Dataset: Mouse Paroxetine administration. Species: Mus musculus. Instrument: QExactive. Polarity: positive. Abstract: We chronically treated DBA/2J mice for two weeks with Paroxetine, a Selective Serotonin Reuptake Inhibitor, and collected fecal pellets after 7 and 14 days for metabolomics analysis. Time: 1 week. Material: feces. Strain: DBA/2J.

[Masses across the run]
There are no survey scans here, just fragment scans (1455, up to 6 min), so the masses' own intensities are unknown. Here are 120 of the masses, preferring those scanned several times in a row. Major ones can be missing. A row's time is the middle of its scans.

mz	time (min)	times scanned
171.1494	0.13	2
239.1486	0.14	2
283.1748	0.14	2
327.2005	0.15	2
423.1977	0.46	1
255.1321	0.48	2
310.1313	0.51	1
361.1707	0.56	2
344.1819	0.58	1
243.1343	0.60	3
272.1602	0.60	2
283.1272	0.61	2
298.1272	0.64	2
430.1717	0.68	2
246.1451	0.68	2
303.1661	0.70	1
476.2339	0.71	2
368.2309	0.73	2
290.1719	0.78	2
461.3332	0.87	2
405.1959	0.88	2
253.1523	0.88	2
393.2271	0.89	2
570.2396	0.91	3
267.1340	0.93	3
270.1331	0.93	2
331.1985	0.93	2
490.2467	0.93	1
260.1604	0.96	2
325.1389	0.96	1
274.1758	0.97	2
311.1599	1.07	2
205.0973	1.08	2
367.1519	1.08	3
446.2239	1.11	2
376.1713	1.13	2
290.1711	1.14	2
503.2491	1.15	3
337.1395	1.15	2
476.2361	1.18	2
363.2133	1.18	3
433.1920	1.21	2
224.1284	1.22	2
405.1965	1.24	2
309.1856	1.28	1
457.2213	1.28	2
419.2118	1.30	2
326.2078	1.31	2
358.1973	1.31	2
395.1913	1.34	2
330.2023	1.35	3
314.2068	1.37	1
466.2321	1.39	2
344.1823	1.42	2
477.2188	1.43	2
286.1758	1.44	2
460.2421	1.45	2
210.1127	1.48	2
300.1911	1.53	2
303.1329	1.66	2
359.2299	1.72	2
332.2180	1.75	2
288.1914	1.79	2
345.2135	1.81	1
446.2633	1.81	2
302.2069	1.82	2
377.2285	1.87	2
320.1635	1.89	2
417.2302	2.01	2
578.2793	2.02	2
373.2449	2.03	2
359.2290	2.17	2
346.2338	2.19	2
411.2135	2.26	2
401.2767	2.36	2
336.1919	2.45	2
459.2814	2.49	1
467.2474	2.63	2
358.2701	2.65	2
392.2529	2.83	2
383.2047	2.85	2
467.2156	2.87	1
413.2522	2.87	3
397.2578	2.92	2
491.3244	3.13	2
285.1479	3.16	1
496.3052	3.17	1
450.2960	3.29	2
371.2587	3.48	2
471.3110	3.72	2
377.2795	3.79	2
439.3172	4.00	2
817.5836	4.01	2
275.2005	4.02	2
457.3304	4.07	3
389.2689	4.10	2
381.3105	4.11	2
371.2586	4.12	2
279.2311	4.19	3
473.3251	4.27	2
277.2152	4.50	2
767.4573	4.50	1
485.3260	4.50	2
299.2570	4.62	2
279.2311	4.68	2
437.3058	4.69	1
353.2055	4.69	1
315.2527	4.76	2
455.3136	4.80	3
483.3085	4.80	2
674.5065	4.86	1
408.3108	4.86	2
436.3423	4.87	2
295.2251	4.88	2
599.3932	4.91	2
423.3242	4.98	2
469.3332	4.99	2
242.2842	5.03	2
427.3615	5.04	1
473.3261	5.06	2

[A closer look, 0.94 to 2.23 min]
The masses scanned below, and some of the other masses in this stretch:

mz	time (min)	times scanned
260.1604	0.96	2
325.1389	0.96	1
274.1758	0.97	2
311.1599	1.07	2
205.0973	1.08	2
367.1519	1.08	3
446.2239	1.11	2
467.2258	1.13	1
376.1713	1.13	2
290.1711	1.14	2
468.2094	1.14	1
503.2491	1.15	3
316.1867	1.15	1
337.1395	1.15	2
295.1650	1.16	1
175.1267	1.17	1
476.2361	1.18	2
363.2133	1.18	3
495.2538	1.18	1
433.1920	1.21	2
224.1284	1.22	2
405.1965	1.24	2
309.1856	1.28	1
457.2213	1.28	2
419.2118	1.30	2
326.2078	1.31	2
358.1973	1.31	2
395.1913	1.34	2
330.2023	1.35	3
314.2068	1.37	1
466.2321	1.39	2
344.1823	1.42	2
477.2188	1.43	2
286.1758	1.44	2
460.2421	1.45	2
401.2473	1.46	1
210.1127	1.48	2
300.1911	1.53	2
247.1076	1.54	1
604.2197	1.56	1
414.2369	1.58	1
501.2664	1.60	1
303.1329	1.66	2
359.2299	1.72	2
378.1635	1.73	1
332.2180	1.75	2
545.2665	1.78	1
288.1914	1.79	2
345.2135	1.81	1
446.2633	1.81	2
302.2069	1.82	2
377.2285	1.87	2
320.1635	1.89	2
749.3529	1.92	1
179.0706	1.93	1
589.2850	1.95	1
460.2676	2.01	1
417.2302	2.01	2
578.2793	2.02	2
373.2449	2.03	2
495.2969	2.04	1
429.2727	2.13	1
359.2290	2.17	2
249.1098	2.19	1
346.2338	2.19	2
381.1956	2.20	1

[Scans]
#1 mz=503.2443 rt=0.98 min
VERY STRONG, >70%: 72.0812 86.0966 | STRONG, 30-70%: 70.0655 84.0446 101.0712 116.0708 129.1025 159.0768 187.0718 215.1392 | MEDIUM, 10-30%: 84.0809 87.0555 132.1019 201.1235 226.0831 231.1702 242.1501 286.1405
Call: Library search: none. Candidate ion formulas, none certain: C19H39N2O13+, score 0.14. Small ions: 129.1025 C6H13N2O+, 116.0708 C5H10NO2+, 101.0712 C4H9N2O+, 87.0555 C3H7N2O+, 86.0966 C5H12N+, 84.0809 C5H10N+, 84.0446 C4H6NO+, 72.0812 C4H10N+, 70.0655 C4H8N+. Often a marker: 86.0966 (leucine or isoleucine immonium), 84.0809 (lysine or pipecolate immonium), 84.0446 (glutamate or glutamine fragment); isomers are possible.

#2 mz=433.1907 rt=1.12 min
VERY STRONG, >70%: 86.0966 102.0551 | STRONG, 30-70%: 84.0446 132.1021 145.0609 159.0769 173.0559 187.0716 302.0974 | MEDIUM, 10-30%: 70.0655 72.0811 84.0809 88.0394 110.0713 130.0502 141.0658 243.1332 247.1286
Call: Likely formula C17H28N4O9 ([M+H]+, ion C17H29N4O9+). A better scan would help confirm this.
Fragment ions:
  70.0655 C4H8N+
  72.0811 C4H10N+
  84.0446 C4H6NO+
  84.0809 C5H10N+
  86.0966 C5H12N+
  88.0394 C3H6NO2+
  102.0551 C4H8NO2+
  110.0713 C5H8N3+
  130.0502 C5H8NO3+
  132.1021 C6H14NO2+
  141.0658 C6H9N2O2+
  145.0609 C5H9N2O3+
  159.0769 C6H11N2O3+
  173.0559 C6H9N2O4+
  187.0716 C7H11N2O4+
  243.1332 C11H19N2O4+
  247.1286 C10H19N2O5+
  302.0974 C11H16N3O7+

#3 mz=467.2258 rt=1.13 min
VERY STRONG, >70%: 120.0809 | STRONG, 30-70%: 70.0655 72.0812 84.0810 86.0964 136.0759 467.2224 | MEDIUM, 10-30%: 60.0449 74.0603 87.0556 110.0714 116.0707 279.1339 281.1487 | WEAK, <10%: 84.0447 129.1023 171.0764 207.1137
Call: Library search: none. No confident formula. Small ions: 171.0764 C7H11N2O3+, 116.0707 C5H10NO2+, 87.0556 C3H7N2O+, 86.0964 C5H12N+, 84.0810 C5H10N+, 84.0447 C4H6NO+, 74.0603 C3H8NO+, 72.0812 C4H10N+, 70.0655 C4H8N+, 60.0449 C2H6NO+. Often a marker: 86.0964 (leucine or isoleucine immonium), 84.0810 (lysine or pipecolate immonium), 70.0655 (proline immonium); isomers are possible.

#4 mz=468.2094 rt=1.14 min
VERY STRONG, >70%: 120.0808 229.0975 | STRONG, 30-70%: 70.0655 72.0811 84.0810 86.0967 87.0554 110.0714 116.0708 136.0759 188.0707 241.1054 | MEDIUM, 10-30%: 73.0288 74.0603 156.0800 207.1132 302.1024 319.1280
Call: Best ion formula, uncertain: C20H30N5O8+.
Fragment ions:
  70.0655 C4H8N+
  72.0811 C4H10N+
  73.0288 C3H5O2+
  74.0603 C3H8NO+
  84.0810 C5H10N+
  86.0967 C5H12N+
  87.0554 C3H7N2O+
  110.0714 C5H8N3+
  116.0708 C5H10NO2+
  136.0759 C8H10NO+
  156.0800 C11H10N+
  188.0707 C11H10NO2+
  207.1132 C11H15N2O2+
  229.0975 C13H13N2O2+
  241.1054 C10H15N3O4+•
  302.1024 C16H16NO5+
  319.1280 C16H19N2O5+

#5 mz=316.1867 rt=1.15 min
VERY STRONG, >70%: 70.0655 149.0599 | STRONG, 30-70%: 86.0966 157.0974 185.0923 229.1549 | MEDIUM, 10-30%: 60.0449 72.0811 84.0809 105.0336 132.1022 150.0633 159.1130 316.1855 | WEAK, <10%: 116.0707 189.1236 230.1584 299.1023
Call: Tentatively Ser-Pro-Ile, CCC(C)C(NC(=O)C1CCCN1C(=O)C(N)CO)C(=O)O or a related isomer (C14H25N3O5, [M+H]+).
Fragment ions:
  60.0449 C2H6NO+
  70.0655 C4H8N+
  72.0811 C4H10N+
  84.0809 C5H10N+
  86.0966 C5H12N+
  105.0336 C7H5O+
  116.0707 C5H10NO2+
  132.1022 C6H14NO2+
  149.0599 C9H9O2+
  157.0974 C7H13N2O2+
  159.1130 C7H15N2O2+
  185.0923 C8H13N2O3+
  189.1236 C8H17N2O3+
  229.1549 C11H21N2O3+ (C3H5NO2 lost)
  316.1855 C14H26N3O5+ precursor
Chance of each structure for C14H25N3O5 [M+H]+:
  Ser-Pro-Ile, CCC(C)C(NC(=O)C1CCCN1C(=O)C(N)CO)C(=O)O: 0.14
  none of these: 0.86

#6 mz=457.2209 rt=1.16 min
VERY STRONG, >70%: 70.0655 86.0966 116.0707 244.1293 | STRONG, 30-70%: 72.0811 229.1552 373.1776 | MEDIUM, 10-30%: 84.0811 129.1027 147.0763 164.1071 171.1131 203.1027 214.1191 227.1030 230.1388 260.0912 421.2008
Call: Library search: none. No confident formula. Mass differences fit 2 H2O to 421.2008. Small ions: 147.0763 C5H11N2O3+, 129.1027 C6H13N2O+, 116.0707 C5H10NO2+, 86.0966 C5H12N+, 84.0811 C5H10N+, 72.0811 C4H10N+, 70.0655 C4H8N+. Often a marker: 86.0966 (leucine or isoleucine immonium), 84.0811 (lysine or pipecolate immonium), 70.0655 (proline immonium); isomers are possible.

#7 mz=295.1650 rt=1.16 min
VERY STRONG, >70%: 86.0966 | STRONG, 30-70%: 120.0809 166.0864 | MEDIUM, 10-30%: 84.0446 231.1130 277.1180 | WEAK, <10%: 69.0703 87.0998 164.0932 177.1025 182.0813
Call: Tentatively H-Leu-Tyr-OH, CC(C)CC(N)C(=O)NC(Cc1ccc(O)cc1)C(=O)O or a related isomer (C15H22N2O4, [M+H]+). Likely class: Carboxylic acids and derivatives.
Fragment ions:
  69.0703 C5H9+
  84.0446 C4H6NO+
  86.0966 C5H12N+
  166.0864 C9H12NO2+
  177.1025 C10H13N2O+
  182.0813 C9H12NO3+
  231.1130 C13H15N2O2+

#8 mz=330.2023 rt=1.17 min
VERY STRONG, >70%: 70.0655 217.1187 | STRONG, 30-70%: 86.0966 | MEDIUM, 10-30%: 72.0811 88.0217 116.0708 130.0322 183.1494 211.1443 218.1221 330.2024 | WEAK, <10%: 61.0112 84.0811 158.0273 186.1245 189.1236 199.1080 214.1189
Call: Tentatively Ile-Pro-Thr, CCC(C)C(N)C(=O)N1CCCC1C(=O)NC(C(=O)O)C(C)O or a related isomer (C15H27N3O5, [M+H]+). Likely class: Carboxylic acids and derivatives.
Fragment ions:
  70.0655 C4H8N+
  72.0811 C4H10N+
  84.0811 C5H10N+
  86.0966 C5H12N+
  116.0708 C5H10NO2+
  183.1494 C10H19N2O+
  186.1245 C8H16N3O2+
  189.1236 C8H17N2O3+
  199.1080 C9H15N2O3+
  211.1443 C11H19N2O2+
  214.1189 C9H16N3O3+
  217.1187 C9H17N2O4+
  330.2024 C15H28N3O5+ precursor

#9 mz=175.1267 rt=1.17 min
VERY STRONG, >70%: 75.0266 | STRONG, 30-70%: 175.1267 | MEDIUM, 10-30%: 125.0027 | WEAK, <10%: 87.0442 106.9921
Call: Likely formula C8H18N2S ([M+H]+, ion C8H19N2S+).
Fragment ions:
  75.0266 C3H7S+
  175.1267 C8H19N2S+ precursor
Chance of each structure for C8H18N2S [M+H]+:
  N-(2-methylsulfanylethyl)piperidin-4-amine, CSCCNC1CCNCC1: 0.39
  none of these: 0.61

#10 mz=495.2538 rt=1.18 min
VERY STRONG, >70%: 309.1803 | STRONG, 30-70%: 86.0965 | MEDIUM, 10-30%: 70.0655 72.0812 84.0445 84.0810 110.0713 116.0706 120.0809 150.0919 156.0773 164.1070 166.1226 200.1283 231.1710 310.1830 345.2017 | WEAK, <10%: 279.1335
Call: Best ion formula, uncertain: C22H35N6O7+. A better scan would help confirm this.
Fragment ions:
  70.0655 C4H8N+
  72.0812 C4H10N+
  84.0445 C4H6NO+
  84.0810 C5H10N+
  86.0965 C5H12N+
  110.0713 C5H8N3+
  116.0706 C5H10NO2+
  150.0919 C9H12NO+
  156.0773 C6H10N3O2+
  164.1070 C10H14NO+
  166.1226 C10H16NO+
  200.1283 C10H18NO3+
  231.1710 C11H23N2O3+
  279.1335 C14H19N2O4+
  309.1803 C16H25N2O4+

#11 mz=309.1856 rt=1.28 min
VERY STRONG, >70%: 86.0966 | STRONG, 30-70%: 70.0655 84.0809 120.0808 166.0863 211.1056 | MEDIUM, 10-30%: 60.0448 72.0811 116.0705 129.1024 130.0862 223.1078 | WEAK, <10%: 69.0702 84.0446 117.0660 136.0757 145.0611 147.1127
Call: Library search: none. No confident formula. Small ions: 147.1127 C6H15N2O2+, 116.0705 C5H10NO2+, 86.0966 C5H12N+, 84.0809 C5H10N+, 84.0446 C4H6NO+, 72.0811 C4H10N+, 70.0655 C4H8N+, 69.0702 C5H9+, 60.0448 C2H6NO+. Often a marker: 86.0966 (leucine or isoleucine immonium), 84.0809 (lysine or pipecolate immonium), 70.0655 (proline immonium); isomers are possible.

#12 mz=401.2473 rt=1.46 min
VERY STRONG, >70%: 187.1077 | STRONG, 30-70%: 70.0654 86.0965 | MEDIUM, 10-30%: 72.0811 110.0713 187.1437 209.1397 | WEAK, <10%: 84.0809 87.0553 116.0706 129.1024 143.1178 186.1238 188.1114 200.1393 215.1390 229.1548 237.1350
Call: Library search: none. Candidate ion formulas, none certain: C20H37N2O4S+, score 0.20. Small ions: 116.0706 C5H10NO2+, 86.0965 C5H12N+, 84.0809 C5H10N+, 72.0811 C4H10N+, 70.0654 C4H8N+. Often a marker: 86.0965 (leucine or isoleucine immonium), 70.0654 (proline immonium); isomers are possible.

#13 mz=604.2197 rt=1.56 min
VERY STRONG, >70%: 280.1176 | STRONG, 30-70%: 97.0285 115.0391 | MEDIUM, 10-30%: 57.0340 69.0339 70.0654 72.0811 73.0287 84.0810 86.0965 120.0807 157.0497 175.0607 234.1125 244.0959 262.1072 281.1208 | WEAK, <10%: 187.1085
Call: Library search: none. Candidate ion formulas, none certain: C26H38NO15+, score 0.09. Small ions: 115.0391 C5H7O3+, 86.0965 C5H12N+, 84.0810 C5H10N+, 73.0287 C3H5O2+, 72.0811 C4H10N+, 70.0654 C4H8N+, 69.0339 C4H5O+, 57.0340 C3H5O+. Often a marker: 86.0965 (leucine or isoleucine immonium), 70.0654 (proline immonium); isomers are possible.

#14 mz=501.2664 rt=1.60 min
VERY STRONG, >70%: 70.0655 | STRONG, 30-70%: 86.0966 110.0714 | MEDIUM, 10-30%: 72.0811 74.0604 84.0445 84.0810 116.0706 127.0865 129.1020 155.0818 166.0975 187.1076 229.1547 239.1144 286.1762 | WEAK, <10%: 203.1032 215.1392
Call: Best ion formula, uncertain: C21H37N6O8+. This ion alone may not settle the call.
Fragment ions:
  70.0655 C4H8N+
  72.0811 C4H10N+
  74.0604 C3H8NO+
  84.0445 C4H6NO+
  84.0810 C5H10N+
  86.0966 C5H12N+
  110.0714 C5H8N3+
  116.0706 C5H10NO2+
  127.0865 C6H11N2O+
  129.1020 C6H13N2O+
  155.0818 C7H11N2O2+
  166.0975 C8H12N3O+
  187.1076 C8H15N2O3+
  215.1392 C10H19N2O3+
  229.1547 C11H21N2O3+
  239.1144 C10H15N4O3+
  286.1762 C13H24N3O4+

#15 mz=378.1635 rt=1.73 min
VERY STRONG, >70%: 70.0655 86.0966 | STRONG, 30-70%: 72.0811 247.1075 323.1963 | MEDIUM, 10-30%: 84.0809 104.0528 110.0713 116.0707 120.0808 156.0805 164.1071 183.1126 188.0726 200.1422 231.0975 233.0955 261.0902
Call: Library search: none. No confident formula. Small ions: 156.0805 C11H10N+, 116.0707 C5H10NO2+, 86.0966 C5H12N+, 84.0809 C5H10N+, 72.0811 C4H10N+, 70.0655 C4H8N+. Often a marker: 86.0966 (leucine or isoleucine immonium), 84.0809 (lysine or pipecolate immonium), 70.0655 (proline immonium); isomers are possible.

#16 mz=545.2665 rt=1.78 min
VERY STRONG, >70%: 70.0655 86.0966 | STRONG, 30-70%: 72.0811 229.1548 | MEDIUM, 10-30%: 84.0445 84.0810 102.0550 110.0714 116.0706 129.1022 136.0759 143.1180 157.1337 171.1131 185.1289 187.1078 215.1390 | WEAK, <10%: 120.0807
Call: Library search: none. Candidate ion formulas, none certain: C20H41N4O13+, score 0.10. Small ions: 116.0706 C5H10NO2+, 102.0550 C4H8NO2+, 86.0966 C5H12N+, 84.0810 C5H10N+, 84.0445 C4H6NO+, 72.0811 C4H10N+, 70.0655 C4H8N+. Often a marker: 86.0966 (leucine or isoleucine immonium), 84.0810 (lysine or pipecolate immonium), 70.0655 (proline immonium); isomers are possible.

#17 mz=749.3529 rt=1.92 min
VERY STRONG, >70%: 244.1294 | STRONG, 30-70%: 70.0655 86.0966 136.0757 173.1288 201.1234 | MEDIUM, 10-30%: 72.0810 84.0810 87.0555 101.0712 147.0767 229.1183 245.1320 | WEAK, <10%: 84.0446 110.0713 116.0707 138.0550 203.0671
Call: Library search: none. No confident formula. Small ions: 116.0707 C5H10NO2+, 101.0712 C4H9N2O+, 87.0555 C3H7N2O+, 86.0966 C5H12N+, 84.0810 C5H10N+, 84.0446 C4H6NO+, 72.0810 C4H10N+, 70.0655 C4H8N+. Often a marker: 86.0966 (leucine or isoleucine immonium), 70.0655 (proline immonium); isomers are possible.

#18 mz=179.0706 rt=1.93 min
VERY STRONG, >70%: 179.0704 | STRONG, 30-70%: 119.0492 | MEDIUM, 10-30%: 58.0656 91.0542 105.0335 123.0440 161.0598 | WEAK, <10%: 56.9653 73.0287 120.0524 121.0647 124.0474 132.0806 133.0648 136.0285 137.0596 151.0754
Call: Likely formula C10H10O3 ([M+H]+, ion C10H11O3+).
Fragment ions:
  73.0287 C3H5O2+
  91.0542 C7H7+ (C3H4O3 lost)
  105.0335 C7H5O+ (C3H6O2 lost)
  119.0492 C8H7O+ (C2H4O2 lost)
  121.0647 C8H9O+ (C2H2O2 lost)
  123.0440 C7H7O2+ (C3H4O lost)
  133.0648 C9H9O+ (CH2O2 lost)
  137.0596 C8H9O2+ (C2H2O lost)
  151.0754 C9H11O2+ (CO lost)
  161.0598 C10H9O2+ (H2O lost)
  179.0704 C10H11O3+ precursor

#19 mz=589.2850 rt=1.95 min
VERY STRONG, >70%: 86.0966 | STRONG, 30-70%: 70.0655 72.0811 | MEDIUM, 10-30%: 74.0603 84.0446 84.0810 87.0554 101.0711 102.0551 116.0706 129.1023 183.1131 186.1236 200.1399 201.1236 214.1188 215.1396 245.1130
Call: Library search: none. No confident formula. Small ions: 116.0706 C5H10NO2+, 102.0551 C4H8NO2+, 101.0711 C4H9N2O+, 87.0554 C3H7N2O+, 86.0966 C5H12N+, 84.0810 C5H10N+, 84.0446 C4H6NO+, 74.0603 C3H8NO+, 72.0811 C4H10N+, 70.0655 C4H8N+. Often a marker: 86.0966 (leucine or isoleucine immonium), 84.0810 (lysine or pipecolate immonium), 84.0446 (glutamate or glutamine fragment); isomers are possible.

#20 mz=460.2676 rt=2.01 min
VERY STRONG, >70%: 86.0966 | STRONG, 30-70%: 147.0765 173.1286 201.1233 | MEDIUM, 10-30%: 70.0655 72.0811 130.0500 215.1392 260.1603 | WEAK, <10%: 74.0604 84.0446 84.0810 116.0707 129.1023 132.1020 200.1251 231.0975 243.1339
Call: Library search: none. No confident formula. Small ions: 147.0765 C5H11N2O3+, 130.0500 C5H8NO3+, 116.0707 C5H10NO2+, 86.0966 C5H12N+, 84.0810 C5H10N+, 84.0446 C4H6NO+, 74.0604 C3H8NO+, 72.0811 C4H10N+, 70.0655 C4H8N+. Often a marker: 86.0966 (leucine or isoleucine immonium), 70.0655 (proline immonium); isomers are possible.

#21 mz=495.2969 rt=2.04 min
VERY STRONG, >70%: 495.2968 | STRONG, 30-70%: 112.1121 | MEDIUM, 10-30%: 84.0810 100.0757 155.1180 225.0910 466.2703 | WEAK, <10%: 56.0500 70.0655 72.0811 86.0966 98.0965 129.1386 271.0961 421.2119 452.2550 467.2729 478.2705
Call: Likely formula C28H38N4O4 ([M+H]+, ion C28H39N4O4+). Likely class: Macrolactams.
Fragment ions:
  56.0500 C3H6N+
  70.0655 C4H8N+
  72.0811 C4H10N+
  84.0810 C5H10N+
  86.0966 C5H12N+
  98.0965 C6H12N+
  100.0757 C5H10NO+
  112.1121 C7H14N+
  129.1386 C7H17N2+
  155.1180 C8H15N2O+
  225.0910 C15H13O2+
  271.0961 C16H15O4+
  421.2119 C25H29N2O4+ (C3H10N2 lost)
  452.2550 C26H34N3O4+ (C2H5N lost)
  466.2703 C27H36N3O4+ (CH3N lost)
  478.2705 C28H36N3O4+ (NH3 lost)
  495.2968 C28H39N4O4+ precursor
Chance of each structure for C28H38N4O4 [M+H]+:
  O=C1CC2NCCCNCCCCN(CCCN1)C(=O)CCc1ccc(O)c(c1)Oc1ccc2cc1 (in silico): 0.17
  O=C1CC2NCCCNCCCCN(CCCN1)C(=O)C(Cc1ccc(O)cc1)c1cc2ccc1O (in silico): 0.03
  none of these: 0.80

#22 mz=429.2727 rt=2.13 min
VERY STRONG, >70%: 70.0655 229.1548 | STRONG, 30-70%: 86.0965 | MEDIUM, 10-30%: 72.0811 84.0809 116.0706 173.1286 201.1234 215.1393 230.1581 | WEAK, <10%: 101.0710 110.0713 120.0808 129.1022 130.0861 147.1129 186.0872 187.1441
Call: Likely formula C20H36N4O6 ([M+H]+, ion C20H37N4O6+).
Fragment ions:
  70.0655 C4H8N+
  72.0811 C4H10N+
  84.0809 C5H10N+
  86.0965 C5H12N+
  101.0710 C4H9N2O+
  110.0713 C5H8N3+
  116.0706 C5H10NO2+
  129.1022 C6H13N2O+
  130.0861 C6H12NO2+
  147.1129 C6H15N2O2+
  173.1286 C8H17N2O2+
  186.0872 C7H12N3O3+
  187.1441 C9H19N2O2+
  201.1234 C9H17N2O3+
  215.1393 C10H19N2O3+
  229.1548 C11H21N2O3+
Chance of each structure for C20H36N4O6 [M+H]+:
  CCC(C)C(NC(=O)C1CCCN1C(=O)C(NC(=O)C(N)C(C)O)C(C)C)C(=O)O (in silico): 0.09
  CC(C)CC(NC(=O)C1CCCN1C(=O)C(NC(=O)C(N)C(C)O)C(C)C)C(=O)O (in silico): 0.03
  none of these: 0.88

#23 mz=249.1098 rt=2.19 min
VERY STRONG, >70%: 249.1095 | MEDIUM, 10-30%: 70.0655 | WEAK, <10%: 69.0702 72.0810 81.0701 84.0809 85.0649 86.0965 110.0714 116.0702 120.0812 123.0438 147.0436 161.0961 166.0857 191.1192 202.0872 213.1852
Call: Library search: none. No confident formula. Small ions: 116.0702 C5H10NO2+, 86.0965 C5H12N+, 84.0809 C5H10N+, 81.0701 C6H9+, 72.0810 C4H10N+, 70.0655 C4H8N+, 69.0702 C5H9+. Often a marker: 86.0965 (leucine or isoleucine immonium), 84.0809 (lysine or pipecolate immonium), 70.0655 (proline immonium); isomers are possible.

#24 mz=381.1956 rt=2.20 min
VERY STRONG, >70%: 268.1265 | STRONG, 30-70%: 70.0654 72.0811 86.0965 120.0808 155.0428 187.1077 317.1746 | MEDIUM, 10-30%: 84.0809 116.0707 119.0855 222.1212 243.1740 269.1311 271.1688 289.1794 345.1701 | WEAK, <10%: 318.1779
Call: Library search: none. No confident formula. Small ions: 119.0855 C9H11+, 116.0707 C5H10NO2+, 86.0965 C5H12N+, 84.0809 C5H10N+, 72.0811 C4H10N+, 70.0654 C4H8N+. Often a marker: 86.0965 (leucine or isoleucine immonium), 84.0809 (lysine or pipecolate immonium), 70.0654 (proline immonium); isomers are possible.

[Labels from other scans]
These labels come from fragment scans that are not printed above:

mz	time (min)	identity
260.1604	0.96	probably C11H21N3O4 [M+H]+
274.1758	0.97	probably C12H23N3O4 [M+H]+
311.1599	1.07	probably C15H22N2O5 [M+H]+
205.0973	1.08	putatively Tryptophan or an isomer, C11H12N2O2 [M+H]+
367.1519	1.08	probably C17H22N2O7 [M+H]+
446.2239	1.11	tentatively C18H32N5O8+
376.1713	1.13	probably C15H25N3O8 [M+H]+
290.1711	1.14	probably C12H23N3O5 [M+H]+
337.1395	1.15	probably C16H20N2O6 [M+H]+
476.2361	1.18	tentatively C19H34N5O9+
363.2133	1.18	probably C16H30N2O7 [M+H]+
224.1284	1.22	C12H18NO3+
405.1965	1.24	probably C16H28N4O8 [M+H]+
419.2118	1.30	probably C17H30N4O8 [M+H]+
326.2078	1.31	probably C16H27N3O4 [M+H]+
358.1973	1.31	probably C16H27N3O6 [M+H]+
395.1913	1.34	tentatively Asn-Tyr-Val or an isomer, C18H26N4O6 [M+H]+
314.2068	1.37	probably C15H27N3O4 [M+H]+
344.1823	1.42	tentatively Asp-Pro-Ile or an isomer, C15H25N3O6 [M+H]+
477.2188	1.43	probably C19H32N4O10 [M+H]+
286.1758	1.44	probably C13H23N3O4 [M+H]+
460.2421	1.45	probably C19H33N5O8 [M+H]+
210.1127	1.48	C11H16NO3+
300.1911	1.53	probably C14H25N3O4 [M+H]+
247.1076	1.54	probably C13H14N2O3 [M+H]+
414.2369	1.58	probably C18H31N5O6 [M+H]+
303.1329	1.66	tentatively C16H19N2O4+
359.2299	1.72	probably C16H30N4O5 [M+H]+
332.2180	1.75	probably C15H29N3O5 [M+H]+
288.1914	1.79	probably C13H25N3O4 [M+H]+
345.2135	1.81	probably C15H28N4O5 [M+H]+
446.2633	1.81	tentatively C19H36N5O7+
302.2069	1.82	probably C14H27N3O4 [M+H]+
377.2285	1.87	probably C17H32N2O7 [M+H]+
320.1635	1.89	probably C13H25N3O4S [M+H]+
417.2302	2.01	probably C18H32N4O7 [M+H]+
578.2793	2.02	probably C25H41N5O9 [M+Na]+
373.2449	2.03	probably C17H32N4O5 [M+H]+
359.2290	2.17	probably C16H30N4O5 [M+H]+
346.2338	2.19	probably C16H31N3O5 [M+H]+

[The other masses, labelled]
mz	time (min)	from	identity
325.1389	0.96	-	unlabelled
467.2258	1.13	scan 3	unlabelled
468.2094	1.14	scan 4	tentatively C20H30N5O8+
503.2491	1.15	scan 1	unlabelled
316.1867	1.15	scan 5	tentatively Ser-Pro-Ile or an isomer, C14H25N3O5 [M+H]+
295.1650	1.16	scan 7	tentatively H-Leu-Tyr-OH or an isomer, C15H22N2O4 [M+H]+
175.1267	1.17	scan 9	probably C8H18N2S [M+H]+
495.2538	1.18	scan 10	tentatively C22H35N6O7+
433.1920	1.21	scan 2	probably C17H28N4O9 [M+H]+
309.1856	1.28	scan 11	unlabelled
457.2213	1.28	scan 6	unlabelled
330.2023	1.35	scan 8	tentatively Ile-Pro-Thr or an isomer, C15H27N3O5 [M+H]+
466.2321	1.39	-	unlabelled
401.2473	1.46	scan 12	unlabelled
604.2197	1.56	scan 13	unlabelled
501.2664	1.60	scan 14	tentatively C21H37N6O8+
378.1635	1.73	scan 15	unlabelled
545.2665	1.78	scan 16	unlabelled
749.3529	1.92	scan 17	unlabelled
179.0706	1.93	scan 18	probably C10H10O3 [M+H]+
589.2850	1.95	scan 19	unlabelled
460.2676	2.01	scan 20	unlabelled
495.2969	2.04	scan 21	probably C28H38N4O4 [M+H]+
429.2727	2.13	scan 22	probably C20H36N4O6 [M+H]+
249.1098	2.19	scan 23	unlabelled
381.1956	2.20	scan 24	unlabelled